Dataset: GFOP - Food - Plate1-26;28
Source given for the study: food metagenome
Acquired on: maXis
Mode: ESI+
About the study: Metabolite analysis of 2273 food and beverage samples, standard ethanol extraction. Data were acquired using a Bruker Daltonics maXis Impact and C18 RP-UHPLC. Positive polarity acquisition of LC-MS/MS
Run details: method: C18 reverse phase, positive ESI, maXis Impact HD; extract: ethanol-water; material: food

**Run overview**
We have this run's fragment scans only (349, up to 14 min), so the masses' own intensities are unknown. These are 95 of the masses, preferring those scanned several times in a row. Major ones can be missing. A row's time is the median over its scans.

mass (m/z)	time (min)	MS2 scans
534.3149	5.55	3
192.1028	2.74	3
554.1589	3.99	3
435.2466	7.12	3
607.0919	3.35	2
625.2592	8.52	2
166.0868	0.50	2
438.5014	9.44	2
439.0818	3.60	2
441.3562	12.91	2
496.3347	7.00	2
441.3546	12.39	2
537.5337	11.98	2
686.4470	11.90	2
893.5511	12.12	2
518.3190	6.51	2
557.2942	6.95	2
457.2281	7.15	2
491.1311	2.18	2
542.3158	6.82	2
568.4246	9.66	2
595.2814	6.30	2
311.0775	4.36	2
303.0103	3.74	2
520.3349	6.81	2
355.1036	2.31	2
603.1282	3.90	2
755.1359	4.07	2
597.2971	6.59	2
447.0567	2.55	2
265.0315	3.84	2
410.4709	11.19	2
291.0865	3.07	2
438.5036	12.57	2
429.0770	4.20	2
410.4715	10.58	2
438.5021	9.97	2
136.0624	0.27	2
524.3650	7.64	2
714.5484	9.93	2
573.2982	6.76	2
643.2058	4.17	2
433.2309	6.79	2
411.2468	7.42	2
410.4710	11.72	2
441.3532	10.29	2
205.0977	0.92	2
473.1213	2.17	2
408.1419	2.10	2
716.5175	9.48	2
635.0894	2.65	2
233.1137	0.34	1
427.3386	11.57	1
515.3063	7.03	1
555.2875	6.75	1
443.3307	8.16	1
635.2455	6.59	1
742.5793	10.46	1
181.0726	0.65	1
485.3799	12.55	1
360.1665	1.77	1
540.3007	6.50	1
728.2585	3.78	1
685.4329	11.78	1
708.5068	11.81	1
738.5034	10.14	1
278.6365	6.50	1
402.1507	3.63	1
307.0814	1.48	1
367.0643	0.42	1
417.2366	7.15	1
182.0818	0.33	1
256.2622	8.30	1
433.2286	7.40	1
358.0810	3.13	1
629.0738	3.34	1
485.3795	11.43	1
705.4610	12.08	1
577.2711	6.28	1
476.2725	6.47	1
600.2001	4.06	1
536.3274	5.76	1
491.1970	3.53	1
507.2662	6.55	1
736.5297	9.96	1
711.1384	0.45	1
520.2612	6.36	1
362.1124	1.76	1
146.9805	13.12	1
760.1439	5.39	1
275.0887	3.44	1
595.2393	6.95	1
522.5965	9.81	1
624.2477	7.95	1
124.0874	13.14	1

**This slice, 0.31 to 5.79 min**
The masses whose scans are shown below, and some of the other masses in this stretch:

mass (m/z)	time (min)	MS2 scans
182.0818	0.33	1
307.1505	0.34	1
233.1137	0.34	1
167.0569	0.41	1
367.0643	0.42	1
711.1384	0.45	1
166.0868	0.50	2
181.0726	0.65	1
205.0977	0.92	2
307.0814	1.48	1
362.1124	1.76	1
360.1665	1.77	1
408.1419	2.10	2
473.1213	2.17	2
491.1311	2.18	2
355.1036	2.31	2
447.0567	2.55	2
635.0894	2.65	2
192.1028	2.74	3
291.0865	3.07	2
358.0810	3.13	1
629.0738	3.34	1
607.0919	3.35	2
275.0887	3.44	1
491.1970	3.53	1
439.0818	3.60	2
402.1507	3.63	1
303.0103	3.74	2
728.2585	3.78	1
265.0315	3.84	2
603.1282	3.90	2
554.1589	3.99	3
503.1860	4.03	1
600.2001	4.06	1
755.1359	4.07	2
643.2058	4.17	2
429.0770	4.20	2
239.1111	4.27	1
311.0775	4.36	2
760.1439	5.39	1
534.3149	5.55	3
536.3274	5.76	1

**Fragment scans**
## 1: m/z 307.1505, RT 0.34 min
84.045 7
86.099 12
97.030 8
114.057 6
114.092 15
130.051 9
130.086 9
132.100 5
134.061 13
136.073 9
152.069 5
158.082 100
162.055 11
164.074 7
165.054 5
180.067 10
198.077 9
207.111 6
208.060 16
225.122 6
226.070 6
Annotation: Ion formula probably C12H23N2O7+. Confidence 0.88. Class: Carboxylic acids and derivatives.
Peak assignments:
  226.070 C10H12NO5+
  225.122 C11H17N2O3+
  208.060 C10H10NO4+
  198.077 C9H12NO4+
  180.067 C9H10NO3+
  165.054 C9H9O3+
  162.055 C9H8NO2+
  158.082 C7H12NO3+
  152.069 C8H10NO2+
  134.061 C8H8NO+
  130.086 C6H12NO2+
  130.051 C5H8NO3+
  114.092 C6H12NO+
  114.057 C5H8NO2+
  97.030 C5H5O2+
  84.045 C4H6NO+

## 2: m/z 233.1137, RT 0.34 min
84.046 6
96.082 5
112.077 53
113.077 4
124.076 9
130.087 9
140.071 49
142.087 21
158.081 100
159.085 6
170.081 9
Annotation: Ion C9H17N2O5+, likely [M+H]+ of C9H16N2O5; structure open. Confidence 0.81. Class: Carboxylic acids and derivatives.
Peak assignments:
  170.081 C8H12NO3+ loss of CH5NO2
  158.081 C7H12NO3+ loss of C2H5NO2
  142.087 C7H12NO2+ loss of C2H5NO3
  140.071 C7H10NO2+ loss of C2H7NO3
  130.087 C6H12NO2+
  124.076 C7H10NO+
  112.077 C6H10NO+
  96.082 C6H10N+
  84.046 C4H6NO+

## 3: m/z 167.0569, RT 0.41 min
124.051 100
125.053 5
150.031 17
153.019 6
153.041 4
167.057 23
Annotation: Ion C6H7N4O2+, likely [M+H]+ of C6H6N4O2; structure open. Confidence 0.99.
Candidates for C6H6N4O2 [M+H]+, with the chance of each:
  7-methylxanthine, Cn1cnc2nc(O)nc(O)c21 0.12
  Cn1c(O)nc(O)c2ncnc1-2 (in silico) 0.05
  not listed 0.83
Peak assignments:
  167.057 precursor
  153.041 C5H5N4O2+ loss of CH2
  150.031 C6H4N3O2+ loss of NH3
  124.051 C5H6N3O+ loss of HNCO

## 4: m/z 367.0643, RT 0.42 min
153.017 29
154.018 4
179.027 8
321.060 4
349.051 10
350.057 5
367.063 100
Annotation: Tentatively Theogallin, O=C(OC1CC(O)(C(=O)O)CC(O)C1O)c1cc(O)c(O)c(O)c1 or a related isomer (C14H16O10, [M+Na]+). Confidence 0.63. Class: Organooxygen compounds.
Candidates for C14H16O10 [M+Na]+, with the chance of each:
  Theogallin, O=C(OC1CC(O)(C(=O)O)CC(O)C1O)c1cc(O)c(O)c(O)c1 0.47
  4-O-Galloylquinic acid, O=C(OC1C(O)CC(O)(C(=O)O)CC1O)c1cc(O)c(O)c(O)c1 0.20
  galloylquinic acid, O=C(c1cc(O)c(O)c(O)c1)C1C(O)C(O)C(O)CC1(O)C(=O)O 0.15
  O=C(O)C1(O)CC(O)C(O)C(O)(C(=O)c2cc(O)c(O)c(O)c2)C1 0.05
  not listed 0.13
Peak assignments:
  367.063 precursor
  349.051 C14H14NaO9+ loss of H2O
  321.060 C13H14NaO8+ loss of CH2O2

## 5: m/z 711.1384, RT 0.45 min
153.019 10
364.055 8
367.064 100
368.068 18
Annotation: Appears at about the same time as scan 4, and the two masses fit one molecule, C14H16O10, as [M+Na]+ there and [2M+Na]+ here. So this ion is probably C28H32NaO20+.
Peak assignments:
  153.019 C7H5O4+

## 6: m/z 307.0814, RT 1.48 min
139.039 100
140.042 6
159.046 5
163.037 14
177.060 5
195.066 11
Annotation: [M+H]+ of C15H14O7; probably Epigallocatechin, Oc1cc(O)c2c(c1)OC(c1cc(O)c(O)c(O)c1)C(O)C2 or a near isomer. Confidence 0.71.
Candidates for C15H14O7 [M+H]+, with the chance of each:
  Epigallocatechin, Oc1cc(O)c2c(c1)OC(c1cc(O)c(O)c(O)c1)C(O)C2 0.19
  Oc1cc(O)c2c(c1)OC(c1cc(O)c(O)cc1O)C(O)C2 0.03
  not listed 0.78
Peak assignments:
  195.066 C10H11O4+
  139.039 C7H7O3+

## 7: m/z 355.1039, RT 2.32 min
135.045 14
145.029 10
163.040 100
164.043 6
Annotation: [M+H]+ of C16H18O9, probably Chlorogenic Acid, O=C(C=Cc1ccc(O)c(O)c1)OC1CC(O)(C(=O)O)CC(O)C1O. Confidence 0.73. Class: Cinnamic acids and derivatives.
Candidates for C16H18O9 [M+H]+, with the chance of each:
  Chlorogenic Acid, O=C(C=Cc1ccc(O)c(O)c1)OC1CC(O)(C(=O)O)CC(O)C1O 0.73
  Cryptochlorogenic acid, O=C(C=Cc1ccc(O)c(O)c1)OC1C(O)CC(O)(C(=O)O)CC1O 0.04
  not listed 0.23
Peak assignments:
  163.040 C9H7O3+ caffeoyl acylium
  145.029 C9H5O2+
  135.045 C8H7O2+ from *C=Cc1ccc(O)c(O)c1

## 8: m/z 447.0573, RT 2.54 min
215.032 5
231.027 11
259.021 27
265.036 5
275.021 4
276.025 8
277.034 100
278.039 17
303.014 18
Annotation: Composition C20H15O12+; not identified further. Confidence 0.91. Class: Tannins.
Peak assignments:
  277.034 C13H9O7+
  275.021 C13H7O7+
  265.036 C12H9O7+
  259.021 C13H7O6+
  231.027 C12H7O5+
  215.032 C12H7O4+

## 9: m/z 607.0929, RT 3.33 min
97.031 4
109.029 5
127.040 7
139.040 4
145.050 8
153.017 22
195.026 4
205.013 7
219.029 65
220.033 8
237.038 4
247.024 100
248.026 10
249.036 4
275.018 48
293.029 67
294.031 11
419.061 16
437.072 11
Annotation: Composition C26H23O17+; not identified further. Confidence 0.94.
Peak assignments:
  437.072 C19H17O12+
  419.061 C19H15O11+
  293.029 C13H9O8+
  275.018 C13H7O7+
  247.024 C12H7O6+
  237.038 C11H9O6+
  219.029 C11H7O5+
  153.017 C7H5O4+
  145.050 C6H9O4+
  139.040 C7H7O3+
  127.040 C6H7O3+
  109.029 C6H5O2+

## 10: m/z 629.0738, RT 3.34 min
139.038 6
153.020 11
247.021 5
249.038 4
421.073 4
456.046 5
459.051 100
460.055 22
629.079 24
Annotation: Composition C26H22NaO17+; not identified further. This ion alone may not settle the call. Confidence 0.92.
Peak assignments:
  629.079 precursor
  153.020 C7H5O4+

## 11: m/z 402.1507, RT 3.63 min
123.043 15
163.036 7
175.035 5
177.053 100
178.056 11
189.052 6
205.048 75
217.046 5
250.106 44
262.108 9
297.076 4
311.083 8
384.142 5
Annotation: Ion formula probably C21H24NO7+. A better scan would help confirm this. Confidence 0.83.
Peak assignments:
  384.142 C21H22NO6+ loss of H2O
  297.076 C17H13O5+
  262.108 C14H16NO4+
  250.106 C13H16NO4+
  205.048 C11H9O4+
  123.043 C7H7O2+

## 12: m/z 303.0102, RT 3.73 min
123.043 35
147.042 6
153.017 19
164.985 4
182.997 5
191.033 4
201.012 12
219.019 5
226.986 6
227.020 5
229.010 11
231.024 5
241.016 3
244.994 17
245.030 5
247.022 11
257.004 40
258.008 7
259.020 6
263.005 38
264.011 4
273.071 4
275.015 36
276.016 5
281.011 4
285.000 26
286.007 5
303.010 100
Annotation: Ion formula probably C14H7O8+. A better scan would help confirm this.

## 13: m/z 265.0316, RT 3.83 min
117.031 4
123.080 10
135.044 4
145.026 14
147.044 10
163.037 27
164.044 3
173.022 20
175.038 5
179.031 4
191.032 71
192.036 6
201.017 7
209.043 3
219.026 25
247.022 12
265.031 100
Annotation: Ion C12H9O7+, likely [M+H]+ of C12H8O7; structure open. Confidence 0.94.
Candidates for C12H8O7 [M+H]+, with the chance of each:
  Purpurogallin-4-carboxylic acid, O=C(O)c1cc(O)c(=O)c2c(O)c(O)c(O)cc2c1 0.13
  O=C1CC(O)c2c1oc(=O)c1cc(O)c(O)c(O)c21 0.03
  not listed 0.84
Peak assignments:
  247.022 C12H7O6+ loss of H2O
  209.043 C10H9O5+ loss of C2O2
  191.032 C10H7O4+ loss of C2H2O3
  175.038 C10H7O3+ loss of C2H2O4
  147.044 C9H7O2+
  135.044 C8H7O2+

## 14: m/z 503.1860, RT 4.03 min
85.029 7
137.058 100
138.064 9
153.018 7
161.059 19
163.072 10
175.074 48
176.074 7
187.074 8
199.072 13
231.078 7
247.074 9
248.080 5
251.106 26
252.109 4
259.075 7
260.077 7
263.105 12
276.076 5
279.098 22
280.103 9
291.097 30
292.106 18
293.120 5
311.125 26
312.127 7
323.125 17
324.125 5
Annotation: Composition C26H31O10+; not identified further. Confidence 1.00.
Peak assignments:
  323.125 C20H19O4+
  311.125 C19H19O4+
  293.120 C19H17O3+
  263.105 C18H15O2+
  259.075 C18H11O2+
  251.106 C17H15O2+
  247.074 C17H11O2+
  187.074 C12H11O2+
  175.074 C11H11O2+
  161.059 C10H9O2+
  153.018 C7H5O4+
  137.058 C8H9O2+
  85.029 C4H5O2+

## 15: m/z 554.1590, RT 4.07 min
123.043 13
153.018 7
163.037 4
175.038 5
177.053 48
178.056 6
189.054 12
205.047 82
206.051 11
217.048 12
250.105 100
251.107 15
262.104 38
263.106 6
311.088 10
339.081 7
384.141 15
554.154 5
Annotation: Composition C28H28NO11+; not identified further. Confidence 1.00. Class: Flavonoids.
Peak assignments:
  217.048 C12H9O4+
  189.054 C11H9O3+
  175.038 C10H7O3+
  153.018 C7H5O4+
  123.043 C7H7O2+

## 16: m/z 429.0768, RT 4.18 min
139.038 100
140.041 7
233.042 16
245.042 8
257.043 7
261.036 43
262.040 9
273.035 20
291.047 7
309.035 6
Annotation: Ion C21H17O10+, likely [M+H]+ of C21H16O10; structure open. Confidence 0.94.
Candidates for C21H16O10 [M+H]+, with the chance of each:
  Theaflavic acid, O=C(O)c1cc(O)c(=O)c2c(O)c(O)cc(C3Oc4cc(O)cc(O)c4CC3O)c2c1 0.38
  O=C(O)c1cc(O)c(=O)c2c(O)c(O)c(O)c(C3COc4cc(O)cc(O)c4C3)c2c1 0.07
  O=COc1cc(=O)c(O)c2c(O)c(O)cc(C3Oc4cc(O)cc(O)c4CC3O)c2c1 0.04
  O=C1C=C(C2Oc3cc(O)cc(O)c3CC2O)C2c3cc(O)c(O)c(O)c3C(=O)C12O 0.03
  not listed 0.48
Peak assignments:
  257.043 C14H9O5+
  245.042 C13H9O5+
  233.042 C12H9O5+
  139.038 C7H7O3+

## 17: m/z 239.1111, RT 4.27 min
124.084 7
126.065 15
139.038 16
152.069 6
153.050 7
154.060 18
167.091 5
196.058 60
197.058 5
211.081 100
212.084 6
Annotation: Tentatively 8-Ethoxycaffeine, CCOc1nc2c(c(=O)n(C)c(=O)n2C)n1C (C10H14N4O3, [M+H]+). Confidence 0.69. Class: Imidazopyrimidines.
Candidates for C10H14N4O3 [M+H]+, with the chance of each:
  8-Ethoxycaffeine, CCOc1nc2c(c(=O)n(C)c(=O)n2C)n1C 0.69
  not listed 0.31
Peak assignments:
  211.081 C8H11N4O3+ loss of C2H4
  167.091 C7H11N4O+ loss of C3H4O2
  154.060 C6H8N3O2+ loss of C4H7NO
  139.038 C7H7O3+
  126.065 C5H8N3O+

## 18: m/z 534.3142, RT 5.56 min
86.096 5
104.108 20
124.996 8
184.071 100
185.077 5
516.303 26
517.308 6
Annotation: A weak lead: LPC 18:3;O, C26H48NO8P, [M+H]+. Confidence 0.50.
Peak assignments:
  104.108 C5H14NO+
  86.096 C5H12N+

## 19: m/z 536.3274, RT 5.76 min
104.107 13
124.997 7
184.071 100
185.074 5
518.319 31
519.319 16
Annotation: Ion C26H51NO8P+, likely [M+H]+ of C26H50NO8P; structure open. Confidence 0.78. Class: Glycerophospholipids.
Peak assignments:
  518.319 C26H49NO7P+ loss of H2O
  184.071 C5H15NO4P+
  104.107 C5H14NO+

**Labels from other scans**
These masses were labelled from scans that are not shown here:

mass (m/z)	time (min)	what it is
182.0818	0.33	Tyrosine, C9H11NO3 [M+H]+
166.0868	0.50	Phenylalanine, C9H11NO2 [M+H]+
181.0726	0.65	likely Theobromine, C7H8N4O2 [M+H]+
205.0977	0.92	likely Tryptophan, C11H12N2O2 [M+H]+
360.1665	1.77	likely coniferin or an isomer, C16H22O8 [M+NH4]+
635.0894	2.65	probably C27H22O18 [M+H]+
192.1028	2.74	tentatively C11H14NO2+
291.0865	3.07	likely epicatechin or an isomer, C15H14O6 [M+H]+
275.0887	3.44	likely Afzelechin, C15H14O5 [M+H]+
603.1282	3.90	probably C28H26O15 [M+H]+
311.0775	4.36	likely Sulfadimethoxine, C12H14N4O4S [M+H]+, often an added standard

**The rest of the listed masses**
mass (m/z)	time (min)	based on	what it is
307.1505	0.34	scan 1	tentatively C12H23N2O7+
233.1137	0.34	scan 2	probably C9H16N2O5 [M+H]+
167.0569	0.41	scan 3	probably C6H6N4O2 [M+H]+
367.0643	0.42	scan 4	tentatively Theogallin or an isomer, C14H16O10 [M+Na]+
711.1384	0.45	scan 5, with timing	probably [2M+Na]+ of the molecule that gives 367.0643 (tentatively Theogallin or an isomer)
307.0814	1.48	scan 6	likely Epigallocatechin or an isomer, C15H14O7 [M+H]+
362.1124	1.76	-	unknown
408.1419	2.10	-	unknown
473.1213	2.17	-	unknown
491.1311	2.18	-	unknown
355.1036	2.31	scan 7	likely Chlorogenic Acid, C16H18O9 [M+H]+
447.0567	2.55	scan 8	C20H15O12+
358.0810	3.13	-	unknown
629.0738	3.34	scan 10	probably C26H22NaO17+
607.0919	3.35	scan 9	C26H23O17+
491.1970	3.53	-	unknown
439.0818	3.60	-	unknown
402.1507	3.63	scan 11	tentatively C21H24NO7+
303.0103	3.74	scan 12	tentatively C14H7O8+
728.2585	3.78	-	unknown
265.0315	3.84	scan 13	probably C12H8O7 [M+H]+
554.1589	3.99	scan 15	C28H28NO11+
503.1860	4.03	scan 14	C26H31O10+
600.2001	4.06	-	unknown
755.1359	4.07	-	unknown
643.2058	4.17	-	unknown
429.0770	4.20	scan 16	probably C21H16O10 [M+H]+
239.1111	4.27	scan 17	tentatively 8-Ethoxycaffeine, C10H14N4O3 [M+H]+
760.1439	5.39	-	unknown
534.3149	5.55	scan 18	tentatively LPC 18:3;O, C26H48NO8P [M+H]+
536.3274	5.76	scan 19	probably C26H50NO8P [M+H]+

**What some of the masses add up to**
- At 0.42 min, 2 masses probably come from one molecule, tentatively Theogallin or an isomer (C14H16O10): 367.0643 [M+Na]+ and 711.1384 [2M+Na]+.